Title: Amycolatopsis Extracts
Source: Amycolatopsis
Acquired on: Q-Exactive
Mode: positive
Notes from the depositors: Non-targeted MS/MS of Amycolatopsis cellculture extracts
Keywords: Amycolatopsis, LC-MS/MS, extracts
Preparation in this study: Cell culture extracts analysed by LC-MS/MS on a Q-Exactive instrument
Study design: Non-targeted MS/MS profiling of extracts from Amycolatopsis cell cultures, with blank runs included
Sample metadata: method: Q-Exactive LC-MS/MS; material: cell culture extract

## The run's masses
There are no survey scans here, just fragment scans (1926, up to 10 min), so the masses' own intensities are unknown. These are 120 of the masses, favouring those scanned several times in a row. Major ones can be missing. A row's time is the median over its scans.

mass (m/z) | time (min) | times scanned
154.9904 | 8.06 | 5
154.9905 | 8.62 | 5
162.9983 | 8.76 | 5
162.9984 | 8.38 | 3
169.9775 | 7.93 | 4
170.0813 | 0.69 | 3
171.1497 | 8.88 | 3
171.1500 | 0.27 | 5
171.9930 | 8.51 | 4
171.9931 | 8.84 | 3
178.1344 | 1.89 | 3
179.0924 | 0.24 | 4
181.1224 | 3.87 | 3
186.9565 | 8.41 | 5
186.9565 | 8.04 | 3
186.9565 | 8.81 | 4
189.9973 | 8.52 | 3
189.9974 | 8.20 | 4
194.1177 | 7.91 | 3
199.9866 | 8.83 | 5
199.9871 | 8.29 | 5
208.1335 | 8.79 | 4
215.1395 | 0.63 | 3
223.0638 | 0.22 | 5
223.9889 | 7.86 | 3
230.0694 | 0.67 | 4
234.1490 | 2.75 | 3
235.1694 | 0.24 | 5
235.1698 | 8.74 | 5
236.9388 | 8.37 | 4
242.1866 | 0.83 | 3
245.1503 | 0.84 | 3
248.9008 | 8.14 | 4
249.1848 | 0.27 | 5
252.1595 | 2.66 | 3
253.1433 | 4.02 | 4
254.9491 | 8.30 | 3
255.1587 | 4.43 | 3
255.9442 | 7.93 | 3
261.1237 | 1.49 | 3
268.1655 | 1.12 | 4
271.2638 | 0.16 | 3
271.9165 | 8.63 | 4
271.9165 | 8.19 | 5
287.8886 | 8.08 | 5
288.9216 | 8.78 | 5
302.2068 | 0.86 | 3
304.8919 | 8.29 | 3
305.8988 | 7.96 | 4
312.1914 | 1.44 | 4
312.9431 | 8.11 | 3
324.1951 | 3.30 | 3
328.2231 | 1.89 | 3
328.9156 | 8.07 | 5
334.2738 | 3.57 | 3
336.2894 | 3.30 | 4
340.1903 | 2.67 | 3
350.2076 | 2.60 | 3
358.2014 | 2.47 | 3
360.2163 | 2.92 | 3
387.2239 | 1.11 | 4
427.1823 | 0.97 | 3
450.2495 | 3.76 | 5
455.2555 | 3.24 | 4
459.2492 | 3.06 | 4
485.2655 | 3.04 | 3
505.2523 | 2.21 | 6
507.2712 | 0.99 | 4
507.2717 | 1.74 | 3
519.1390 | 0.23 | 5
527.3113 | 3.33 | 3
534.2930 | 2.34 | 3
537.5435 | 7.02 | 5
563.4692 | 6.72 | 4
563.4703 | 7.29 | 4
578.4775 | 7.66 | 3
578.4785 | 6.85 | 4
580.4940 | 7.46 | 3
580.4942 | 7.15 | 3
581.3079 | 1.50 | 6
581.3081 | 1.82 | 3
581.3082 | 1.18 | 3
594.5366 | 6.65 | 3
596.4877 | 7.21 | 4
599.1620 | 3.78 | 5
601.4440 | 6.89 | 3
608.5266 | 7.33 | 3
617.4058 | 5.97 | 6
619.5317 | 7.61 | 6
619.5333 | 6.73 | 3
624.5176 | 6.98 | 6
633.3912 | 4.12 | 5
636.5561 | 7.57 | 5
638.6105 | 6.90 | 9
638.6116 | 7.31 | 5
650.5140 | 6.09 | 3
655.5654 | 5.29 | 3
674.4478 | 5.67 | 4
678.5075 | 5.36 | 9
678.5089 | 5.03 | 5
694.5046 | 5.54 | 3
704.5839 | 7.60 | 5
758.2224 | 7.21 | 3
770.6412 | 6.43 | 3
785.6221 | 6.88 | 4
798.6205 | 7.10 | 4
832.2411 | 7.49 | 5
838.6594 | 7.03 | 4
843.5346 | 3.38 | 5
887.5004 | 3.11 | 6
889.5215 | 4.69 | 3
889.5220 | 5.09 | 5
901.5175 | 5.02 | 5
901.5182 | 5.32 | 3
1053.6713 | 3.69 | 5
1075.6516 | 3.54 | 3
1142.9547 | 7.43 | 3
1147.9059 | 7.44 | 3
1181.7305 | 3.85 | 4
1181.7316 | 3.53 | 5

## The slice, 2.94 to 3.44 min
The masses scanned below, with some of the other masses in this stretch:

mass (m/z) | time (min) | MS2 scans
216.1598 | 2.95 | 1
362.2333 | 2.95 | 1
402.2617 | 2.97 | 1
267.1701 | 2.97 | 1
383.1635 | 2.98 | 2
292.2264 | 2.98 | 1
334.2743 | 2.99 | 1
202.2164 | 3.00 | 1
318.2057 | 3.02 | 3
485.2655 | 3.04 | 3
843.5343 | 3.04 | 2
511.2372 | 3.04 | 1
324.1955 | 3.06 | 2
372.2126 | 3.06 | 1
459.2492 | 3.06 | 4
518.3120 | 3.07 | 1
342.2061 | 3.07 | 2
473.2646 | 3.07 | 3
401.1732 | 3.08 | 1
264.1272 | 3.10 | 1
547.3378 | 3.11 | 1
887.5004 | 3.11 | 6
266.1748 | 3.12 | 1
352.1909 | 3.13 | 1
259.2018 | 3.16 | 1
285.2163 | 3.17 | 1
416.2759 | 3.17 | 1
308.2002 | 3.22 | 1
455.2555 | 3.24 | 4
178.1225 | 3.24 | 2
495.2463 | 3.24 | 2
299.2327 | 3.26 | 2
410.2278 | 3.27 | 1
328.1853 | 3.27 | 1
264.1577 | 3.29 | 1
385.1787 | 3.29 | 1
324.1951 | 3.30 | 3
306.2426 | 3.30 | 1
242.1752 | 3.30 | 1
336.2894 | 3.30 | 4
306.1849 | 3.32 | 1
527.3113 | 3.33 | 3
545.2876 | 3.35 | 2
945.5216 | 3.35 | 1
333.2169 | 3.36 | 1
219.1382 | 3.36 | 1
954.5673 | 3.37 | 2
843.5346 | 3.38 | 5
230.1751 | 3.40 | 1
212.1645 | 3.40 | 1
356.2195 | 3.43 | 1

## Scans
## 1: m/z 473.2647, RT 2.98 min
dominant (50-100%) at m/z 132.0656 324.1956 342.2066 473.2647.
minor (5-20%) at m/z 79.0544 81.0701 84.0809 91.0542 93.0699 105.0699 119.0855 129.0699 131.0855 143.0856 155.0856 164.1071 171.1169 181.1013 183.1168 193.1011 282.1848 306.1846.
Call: Ion C26H37N2O6+, likely [M+H]+ of C26H36N2O6; structure open. Likely class: Organooxygen compounds.
Chance of each structure for C26H36N2O6 [M+H]+:
Macrotermycin A, CC1C=CC=CC=CC=CC=CC(OC2OCC(O)C(O)C2N)C(C)(O)C=CC=CC(=O)NC1 10%
Macrotermycin B, CC1C=CC=CC2C=CC3C=CC(OC4OCC(O)C(O)C4N)C4(C)OC(CC(=O)NC1)C2C34 8%
none of these 82%
Peak assignments:
79.0544 C6H7+
81.0701 C6H9+
84.0809 C5H10N+
91.0542 C7H7+
93.0699 C7H9+
105.0699 C8H9+
119.0855 C9H11+
129.0699 C10H9+
131.0855 C10H11+
132.0656 C5H10NO3+
143.0856 C11H11+
155.0856 C12H11+
164.1071 C10H14NO+
171.1169 C13H15+
181.1013 C14H13+
183.1168 C14H15+
193.1011 C15H13+
282.1848 C19H24NO+
306.1846 C21H24NO+
324.1956 C21H26NO2+
342.2066 C21H28NO3+
473.2647 C26H37N2O6+ precursor

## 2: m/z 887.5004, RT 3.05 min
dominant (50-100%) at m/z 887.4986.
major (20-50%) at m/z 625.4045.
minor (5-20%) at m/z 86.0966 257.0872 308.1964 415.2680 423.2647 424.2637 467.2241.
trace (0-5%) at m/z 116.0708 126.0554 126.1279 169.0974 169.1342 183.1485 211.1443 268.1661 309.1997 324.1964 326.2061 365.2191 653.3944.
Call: Fragments with one fitting formula: 169.1342 C9H17N2O+, 126.1279 C8H16N+, 126.0554 C6H8NO2+, 116.0708 C5H10NO2+, 86.0966 C5H12N+. Possible markers: 86.0966 (leucine or isoleucine immonium).

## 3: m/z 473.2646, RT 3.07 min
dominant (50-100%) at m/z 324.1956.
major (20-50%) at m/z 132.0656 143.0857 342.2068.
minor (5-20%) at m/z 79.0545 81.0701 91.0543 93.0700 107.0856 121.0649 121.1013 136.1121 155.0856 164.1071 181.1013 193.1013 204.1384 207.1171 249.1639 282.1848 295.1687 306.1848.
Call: Ion C26H37N2O6+, likely [M+H]+ of C26H36N2O6; structure open. Likely class: Organooxygen compounds.
Chance of each structure for C26H36N2O6 [M+H]+:
Macrotermycin A, CC1C=CC=CC=CC=CC=CC(OC2OCC(O)C(O)C2N)C(C)(O)C=CC=CC(=O)NC1 10%
Macrotermycin B, CC1C=CC=CC2C=CC3C=CC(OC4OCC(O)C(O)C4N)C4(C)OC(CC(=O)NC1)C2C34 8%
none of these 82%
Peak assignments:
79.0545 C6H7+
81.0701 C6H9+
91.0543 C7H7+
93.0700 C7H9+
107.0856 C8H11+
121.0649 C8H9O+
121.1013 C9H13+
132.0656 C5H10NO3+
136.1121 C9H14N+
143.0857 C11H11+
155.0856 C12H11+
164.1071 C10H14NO+
181.1013 C14H13+
193.1013 C15H13+
204.1384 C13H18NO+
207.1171 C16H15+
249.1639 C19H21+
282.1848 C19H24NO+
295.1687 C20H23O2+
306.1848 C21H24NO+
324.1956 C21H26NO2+
342.2068 C21H28NO3+

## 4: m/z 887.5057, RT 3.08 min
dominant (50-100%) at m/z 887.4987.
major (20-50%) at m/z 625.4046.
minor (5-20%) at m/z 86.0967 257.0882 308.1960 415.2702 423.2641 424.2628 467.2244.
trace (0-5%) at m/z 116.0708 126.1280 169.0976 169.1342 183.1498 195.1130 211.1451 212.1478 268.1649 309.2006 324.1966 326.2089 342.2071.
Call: Fragments with one fitting formula: 169.1342 C9H17N2O+, 116.0708 C5H10NO2+, 86.0967 C5H12N+. Possible markers: 86.0967 (leucine or isoleucine immonium).

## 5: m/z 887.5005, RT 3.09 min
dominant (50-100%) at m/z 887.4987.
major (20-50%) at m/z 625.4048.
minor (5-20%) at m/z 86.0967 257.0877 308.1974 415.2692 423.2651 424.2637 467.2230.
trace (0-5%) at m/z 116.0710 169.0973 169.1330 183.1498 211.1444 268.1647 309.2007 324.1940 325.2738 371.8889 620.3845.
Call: Fragments with one fitting formula: 116.0710 C5H10NO2+, 86.0967 C5H12N+. Possible markers: 86.0967 (leucine or isoleucine immonium).

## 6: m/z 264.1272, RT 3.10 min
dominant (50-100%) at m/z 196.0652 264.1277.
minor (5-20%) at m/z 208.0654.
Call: Tentatively CSc1nc(NCC=C(C)C)c2ncn(C)c2n1 or a related isomer (C12H17N5S, [M+H]+). Likely class: Imidazopyrimidines.
Chance of each structure for C12H17N5S [M+H]+:
CSc1nc(NCC=C(C)C)c2ncn(C)c2n1 31%
CSc1nc(NCC=C(C)C)c2c(ncn2C)n1 9%
CSc1nc(NCC=C(C)C)c2n[nH]c(C)c2n1 3%
none of these 57%
Peak assignments:
196.0652 C7H10N5S+
208.0654 C8H10N5S+
264.1277 C12H18N5S+ precursor

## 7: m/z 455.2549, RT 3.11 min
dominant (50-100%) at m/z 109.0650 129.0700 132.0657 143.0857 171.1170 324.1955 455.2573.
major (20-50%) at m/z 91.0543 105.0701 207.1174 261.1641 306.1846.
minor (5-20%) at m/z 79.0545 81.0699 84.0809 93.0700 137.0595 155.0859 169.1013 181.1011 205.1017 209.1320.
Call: The ion is C26H35N2O5+. This ion alone may not settle the call.
Peak assignments:
79.0545 C6H7+
81.0699 C6H9+
84.0809 C5H10N+
91.0543 C7H7+
93.0700 C7H9+
105.0701 C8H9+
109.0650 C7H9O+
129.0700 C10H9+
132.0657 C5H10NO3+
137.0595 C8H9O2+
143.0857 C11H11+
155.0859 C12H11+
169.1013 C13H13+
171.1170 C13H15+
181.1011 C14H13+
205.1017 C16H13+
207.1174 C16H15+
209.1320 C16H17+
261.1641 C20H21+
306.1846 C21H24NO+
324.1955 C21H26NO2+
455.2573 C26H35N2O5+ precursor

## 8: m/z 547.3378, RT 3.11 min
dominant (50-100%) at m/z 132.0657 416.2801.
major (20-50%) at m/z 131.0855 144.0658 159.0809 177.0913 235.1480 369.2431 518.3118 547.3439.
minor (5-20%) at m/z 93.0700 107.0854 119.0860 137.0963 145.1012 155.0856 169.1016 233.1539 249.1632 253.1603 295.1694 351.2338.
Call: The ion is C30H47N2O7+.
Peak assignments:
93.0700 C7H9+
107.0854 C8H11+
119.0860 C9H11+
131.0855 C10H11+
132.0657 C5H10NO3+
137.0963 C9H13O+
144.0658 C6H10NO3+
145.1012 C11H13+
155.0856 C12H11+
159.0809 C11H11O+
169.1016 C13H13+
177.0913 C11H13O2+
233.1539 C15H21O2+
235.1480 C18H19+
249.1632 C19H21+
253.1603 C18H21O+
295.1694 C20H23O2+
351.2338 C24H31O2+
369.2431 C24H33O3+
416.2801 C25H38NO4+
518.3118 C29H44NO7+
547.3439 C30H47N2O7+ precursor

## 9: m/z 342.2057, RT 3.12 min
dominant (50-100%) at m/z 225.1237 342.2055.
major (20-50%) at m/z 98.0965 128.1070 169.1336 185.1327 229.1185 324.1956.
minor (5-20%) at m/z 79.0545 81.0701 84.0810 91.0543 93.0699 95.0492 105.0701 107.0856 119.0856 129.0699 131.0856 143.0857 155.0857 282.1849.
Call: Tentative composition C21H28NO3+. A better scan would help confirm this.
Peak assignments:
79.0545 C6H7+
81.0701 C6H9+
84.0810 C5H10N+
91.0543 C7H7+
93.0699 C7H9+
95.0492 C6H7O+
98.0965 C6H12N+
105.0701 C8H9+
107.0856 C8H11+
119.0856 C9H11+
128.1070 C7H14NO+
129.0699 C10H9+
131.0856 C10H11+
143.0857 C11H11+
155.0857 C12H11+
185.1327 C14H17+
282.1849 C19H24NO+
324.1956 C21H26NO2+
342.2055 C21H28NO3+ precursor

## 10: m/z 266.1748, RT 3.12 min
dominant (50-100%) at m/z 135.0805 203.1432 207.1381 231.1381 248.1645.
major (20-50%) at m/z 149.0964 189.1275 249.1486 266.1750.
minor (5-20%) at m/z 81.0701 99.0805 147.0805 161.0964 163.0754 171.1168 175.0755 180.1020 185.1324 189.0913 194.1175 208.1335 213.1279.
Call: The ion is C15H24NO3+.
Peak assignments:
81.0701 C6H9+
99.0805 C6H11O+
135.0805 C9H11O+
147.0805 C10H11O+
149.0964 C10H13O+
161.0964 C11H13O+
163.0754 C10H11O2+
171.1168 C13H15+
180.1020 C10H14NO2+
185.1324 C14H17+
189.0913 C12H13O2+
189.1275 C13H17O+
194.1175 C11H16NO2+
203.1432 C14H19O+
207.1381 C13H19O2+
208.1335 C12H18NO2+
213.1279 C15H17O+
231.1381 C15H19O2+
248.1645 C15H22NO2+
249.1486 C15H21O3+
266.1750 C15H24NO3+ precursor

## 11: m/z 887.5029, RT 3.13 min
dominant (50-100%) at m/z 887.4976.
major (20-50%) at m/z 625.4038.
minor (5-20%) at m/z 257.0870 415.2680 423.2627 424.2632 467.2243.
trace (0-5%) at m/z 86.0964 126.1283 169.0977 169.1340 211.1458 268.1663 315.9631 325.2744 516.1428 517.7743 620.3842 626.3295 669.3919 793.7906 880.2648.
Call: Fragments with one fitting formula: 169.1340 C9H17N2O+, 126.1283 C8H16N+, 86.0964 C5H12N+.

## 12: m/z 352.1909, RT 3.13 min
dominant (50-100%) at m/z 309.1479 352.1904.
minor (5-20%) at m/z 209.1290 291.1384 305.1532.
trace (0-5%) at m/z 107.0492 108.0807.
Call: Tentative composition C22H26NO3+.
Peak assignments:
107.0492 C7H7O+
108.0807 C7H10N+
291.1384 C20H19O2+
305.1532 C21H21O2+
309.1479 C20H21O3+
352.1904 C22H26NO3+ precursor

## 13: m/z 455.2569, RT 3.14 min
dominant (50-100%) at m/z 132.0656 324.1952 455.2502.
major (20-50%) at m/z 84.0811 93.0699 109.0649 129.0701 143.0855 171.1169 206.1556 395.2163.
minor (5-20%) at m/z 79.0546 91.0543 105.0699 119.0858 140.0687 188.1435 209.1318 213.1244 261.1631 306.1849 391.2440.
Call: Fragments with one fitting formula: 171.1169 C13H15+, 143.0855 C11H11+, 132.0656 C5H10NO3+, 129.0701 C10H9+, 119.0858 C9H11+, 105.0699 C8H9+, 93.0699 C7H9+, 91.0543 C7H7+, 84.0811 C5H10N+, 79.0546 C6H7+. Possible markers: 84.0811 (lysine or pipecolate immonium).

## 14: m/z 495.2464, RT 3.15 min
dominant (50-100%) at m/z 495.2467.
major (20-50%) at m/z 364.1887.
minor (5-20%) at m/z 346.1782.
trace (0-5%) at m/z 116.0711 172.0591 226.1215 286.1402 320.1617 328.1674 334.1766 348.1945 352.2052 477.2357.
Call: Tentative composition C26H36N2NaO6+. A better scan would help confirm this.
Chance of each structure for C26H36N2O6 [M+Na]+:
Macrotermycin A, CC1C=CC=CC=CC=CC=CC(OC2OCC(O)C(O)C2N)C(C)(O)C=CC=CC(=O)NC1 27%
none of these 73%
Peak assignments:
116.0711 C5H10NO2+
172.0591 C5H11NNaO4+
226.1215 C13H17NNaO+
286.1402 C15H21NNaO3+
320.1617 C19H23NNaO2+
328.1674 C21H23NNaO+
334.1766 C20H25NNaO2+
346.1782 C21H25NNaO2+
364.1887 C21H27NNaO3+
477.2357 C26H34N2NaO5+
495.2467 C26H36N2NaO6+ precursor

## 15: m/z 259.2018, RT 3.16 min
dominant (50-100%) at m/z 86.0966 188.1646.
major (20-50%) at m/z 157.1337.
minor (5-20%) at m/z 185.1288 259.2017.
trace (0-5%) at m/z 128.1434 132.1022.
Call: Ion C13H27N2O3+, likely [M+H]+ of C13H26N2O3; structure open.
Peak assignments:
86.0966 C5H12N+
128.1434 C8H18N+
132.1022 C6H14NO2+
157.1337 C8H17N2O+
185.1288 C9H17N2O2+
188.1646 C10H22NO2+
259.2017 C13H27N2O3+ precursor

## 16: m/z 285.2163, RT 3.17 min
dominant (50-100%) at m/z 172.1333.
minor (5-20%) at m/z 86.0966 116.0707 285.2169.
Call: Tentative composition C15H29N2O3+.
Peak assignments:
86.0966 C5H12N+
116.0707 C5H10NO2+
172.1333 C9H18NO2+
285.2169 C15H29N2O3+ precursor

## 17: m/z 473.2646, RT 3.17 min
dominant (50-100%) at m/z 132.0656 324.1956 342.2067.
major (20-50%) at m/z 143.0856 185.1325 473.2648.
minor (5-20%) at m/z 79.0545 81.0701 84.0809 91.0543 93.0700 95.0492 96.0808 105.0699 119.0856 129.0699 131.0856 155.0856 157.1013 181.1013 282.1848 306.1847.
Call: Ion C26H37N2O6+, likely [M+H]+ of C26H36N2O6; structure open. Likely class: Organooxygen compounds.
Chance of each structure for C26H36N2O6 [M+H]+:
Macrotermycin A, CC1C=CC=CC=CC=CC=CC(OC2OCC(O)C(O)C2N)C(C)(O)C=CC=CC(=O)NC1 10%
Macrotermycin B, CC1C=CC=CC2C=CC3C=CC(OC4OCC(O)C(O)C4N)C4(C)OC(CC(=O)NC1)C2C34 8%
none of these 82%
Peak assignments:
79.0545 C6H7+
81.0701 C6H9+
84.0809 C5H10N+
91.0543 C7H7+
93.0700 C7H9+
95.0492 C6H7O+
96.0808 C6H10N+
105.0699 C8H9+
119.0856 C9H11+
129.0699 C10H9+
131.0856 C10H11+
132.0656 C5H10NO3+
143.0856 C11H11+
155.0856 C12H11+
157.1013 C12H13+
181.1013 C14H13+
185.1325 C14H17+
282.1848 C19H24NO+
306.1847 C21H24NO+
324.1956 C21H26NO2+
342.2067 C21H28NO3+
473.2648 C26H37N2O6+ precursor

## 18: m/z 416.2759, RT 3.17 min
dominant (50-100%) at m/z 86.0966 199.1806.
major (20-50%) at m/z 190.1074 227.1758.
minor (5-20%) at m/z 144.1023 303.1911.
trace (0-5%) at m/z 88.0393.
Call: Ion C20H38N3O6+, likely [M+H]+ of C20H37N3O6; structure open. Likely class: Polypeptides.
Peak assignments:
86.0966 C5H12N+
88.0393 C3H6NO2+
144.1023 C7H14NO2+
190.1074 C8H16NO4+
199.1806 C11H23N2O+
227.1758 C12H23N2O2+
303.1911 C14H27N2O5+

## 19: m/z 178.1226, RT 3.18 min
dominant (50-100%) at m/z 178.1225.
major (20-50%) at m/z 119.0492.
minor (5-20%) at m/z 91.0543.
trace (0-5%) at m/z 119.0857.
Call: The ion is C11H16NO+.
Peak assignments:
91.0543 C7H7+
119.0492 C8H7O+
119.0857 C9H11+
178.1225 C11H16NO+ precursor

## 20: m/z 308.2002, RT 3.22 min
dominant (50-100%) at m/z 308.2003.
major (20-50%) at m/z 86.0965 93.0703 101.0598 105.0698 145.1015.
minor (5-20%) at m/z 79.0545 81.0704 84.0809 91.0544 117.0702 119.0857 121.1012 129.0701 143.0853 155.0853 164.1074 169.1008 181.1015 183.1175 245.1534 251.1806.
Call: Fragments with one fitting formula: 169.1008 C13H13+, 164.1074 C10H14NO+, 155.0853 C12H11+, 145.1015 C11H13+, 143.0853 C11H11+, 129.0701 C10H9+, 121.1012 C9H13+, 119.0857 C9H11+, 117.0702 C9H9+, 105.0698 C8H9+, 93.0703 C7H9+, 91.0544 C7H7+, 86.0965 C5H12N+, 84.0809 C5H10N+, 81.0704 C6H9+, 79.0545 C6H7+. Possible markers: 91.0544 (benzyl or tropylium), 86.0965 (leucine or isoleucine immonium), 84.0809 (lysine or pipecolate immonium).

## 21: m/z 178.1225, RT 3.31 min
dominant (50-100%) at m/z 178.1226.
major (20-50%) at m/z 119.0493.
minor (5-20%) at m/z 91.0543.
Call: The ion is C11H16NO+.
Peak assignments:
91.0543 C7H7+
119.0493 C8H7O+
178.1226 C11H16NO+ precursor

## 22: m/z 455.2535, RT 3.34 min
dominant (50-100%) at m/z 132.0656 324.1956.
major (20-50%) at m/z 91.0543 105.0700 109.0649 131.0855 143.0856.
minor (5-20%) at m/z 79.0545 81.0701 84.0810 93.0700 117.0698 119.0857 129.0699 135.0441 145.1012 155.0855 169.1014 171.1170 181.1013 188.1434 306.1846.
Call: The ion is C26H35N2O5+. This ion alone may not settle the call.
Peak assignments:
79.0545 C6H7+
81.0701 C6H9+
84.0810 C5H10N+
91.0543 C7H7+
93.0700 C7H9+
105.0700 C8H9+
109.0649 C7H9O+
117.0698 C9H9+
119.0857 C9H11+
129.0699 C10H9+
131.0855 C10H11+
132.0656 C5H10NO3+
135.0441 C8H7O2+
143.0856 C11H11+
145.1012 C11H13+
155.0855 C12H11+
169.1014 C13H13+
171.1170 C13H15+
181.1013 C14H13+
188.1434 C13H18N+
306.1846 C21H24NO+
324.1956 C21H26NO2+

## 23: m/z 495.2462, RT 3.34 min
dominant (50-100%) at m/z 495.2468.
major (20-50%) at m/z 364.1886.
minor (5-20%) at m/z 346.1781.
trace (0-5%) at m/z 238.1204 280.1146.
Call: Ion C26H36N2NaO6+, likely [M+Na]+ of C26H36N2O6; structure open.
Chance of each structure for C26H36N2O6 [M+Na]+:
Macrotermycin A, CC1C=CC=CC=CC=CC=CC(OC2OCC(O)C(O)C2N)C(C)(O)C=CC=CC(=O)NC1 37%
none of these 63%
Peak assignments:
238.1204 C14H17NNaO+
280.1146 C12H19NNaO5+
346.1781 C21H25NNaO2+
364.1886 C21H27NNaO3+
495.2468 C26H36N2NaO6+ precursor

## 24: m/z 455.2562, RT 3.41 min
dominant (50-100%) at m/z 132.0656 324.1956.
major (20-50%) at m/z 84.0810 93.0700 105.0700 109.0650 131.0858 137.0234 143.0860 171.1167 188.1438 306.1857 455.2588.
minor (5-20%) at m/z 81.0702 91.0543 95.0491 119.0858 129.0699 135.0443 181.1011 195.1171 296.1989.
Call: Tentative composition C26H35N2O5+. This ion alone may not settle the call.
Peak assignments:
81.0702 C6H9+
84.0810 C5H10N+
91.0543 C7H7+
93.0700 C7H9+
95.0491 C6H7O+
105.0700 C8H9+
109.0650 C7H9O+
119.0858 C9H11+
129.0699 C10H9+
131.0858 C10H11+
132.0656 C5H10NO3+
135.0443 C8H7O2+
137.0234 C7H5O3+
143.0860 C11H11+
171.1167 C13H15+
181.1011 C14H13+
188.1438 C13H18N+
195.1171 C15H15+
296.1989 C17H28O4+•
306.1857 C21H24NO+
324.1956 C21H26NO2+
455.2588 C26H35N2O5+ precursor

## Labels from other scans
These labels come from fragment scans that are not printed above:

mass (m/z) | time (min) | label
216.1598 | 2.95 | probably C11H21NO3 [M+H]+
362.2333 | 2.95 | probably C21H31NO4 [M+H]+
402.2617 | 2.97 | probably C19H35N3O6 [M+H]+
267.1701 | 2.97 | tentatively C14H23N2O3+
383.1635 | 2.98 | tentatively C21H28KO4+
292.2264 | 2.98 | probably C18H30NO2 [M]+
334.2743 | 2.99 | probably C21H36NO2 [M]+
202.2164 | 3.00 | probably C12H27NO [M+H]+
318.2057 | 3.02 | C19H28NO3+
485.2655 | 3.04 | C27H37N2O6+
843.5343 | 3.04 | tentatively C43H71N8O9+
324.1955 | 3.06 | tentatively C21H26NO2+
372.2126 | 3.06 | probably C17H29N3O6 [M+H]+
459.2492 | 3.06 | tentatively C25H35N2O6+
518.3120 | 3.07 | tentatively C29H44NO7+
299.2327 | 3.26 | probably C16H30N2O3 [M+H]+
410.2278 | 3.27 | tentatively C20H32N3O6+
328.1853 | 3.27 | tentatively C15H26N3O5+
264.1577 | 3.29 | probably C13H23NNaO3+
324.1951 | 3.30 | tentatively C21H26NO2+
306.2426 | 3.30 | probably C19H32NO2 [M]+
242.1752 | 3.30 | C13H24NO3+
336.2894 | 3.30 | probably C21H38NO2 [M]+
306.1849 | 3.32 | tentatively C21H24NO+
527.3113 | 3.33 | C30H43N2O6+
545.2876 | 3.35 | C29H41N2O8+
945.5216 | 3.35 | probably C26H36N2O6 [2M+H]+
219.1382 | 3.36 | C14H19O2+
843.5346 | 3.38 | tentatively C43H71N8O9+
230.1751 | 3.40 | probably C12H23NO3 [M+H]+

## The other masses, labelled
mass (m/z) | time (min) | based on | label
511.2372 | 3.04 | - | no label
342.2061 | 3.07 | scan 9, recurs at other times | tentatively C21H28NO3+ (perhaps background, or a peak's tail)
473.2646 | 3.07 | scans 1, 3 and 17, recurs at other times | probably C26H36N2O6 [M+H]+ (perhaps background, or a peak's tail)
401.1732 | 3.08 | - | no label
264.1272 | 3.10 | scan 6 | tentatively CSc1nc(NCC=C(C)C)c2ncn(C)c2n1 or an isomer, C12H17N5S [M+H]+
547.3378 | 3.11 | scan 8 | C30H47N2O7+
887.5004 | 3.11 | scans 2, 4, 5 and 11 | no label
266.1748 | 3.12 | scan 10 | C15H24NO3+
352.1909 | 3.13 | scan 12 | tentatively C22H26NO3+
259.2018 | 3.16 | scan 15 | probably C13H26N2O3 [M+H]+
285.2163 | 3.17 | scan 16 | tentatively C15H29N2O3+
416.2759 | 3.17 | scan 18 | probably C20H37N3O6 [M+H]+
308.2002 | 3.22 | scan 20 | no label
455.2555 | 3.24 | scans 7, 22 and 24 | probably C26H35N2O5+
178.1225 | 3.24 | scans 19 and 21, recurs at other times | C11H16NO+ (perhaps background, or a peak's tail)
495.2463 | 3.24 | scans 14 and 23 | probably C26H36N2O6 [M+Na]+
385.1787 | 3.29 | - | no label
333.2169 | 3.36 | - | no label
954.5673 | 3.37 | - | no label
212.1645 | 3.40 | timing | probably [M+H-H2O]+ of the molecule that gives 230.1751 (C12H23NO3)
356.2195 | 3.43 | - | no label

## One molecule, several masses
- At 3.40 min, 2 masses probably come from one molecule, C12H23NO3: 230.1751 [M+H]+ and 212.1645 [M+H-H2O]+.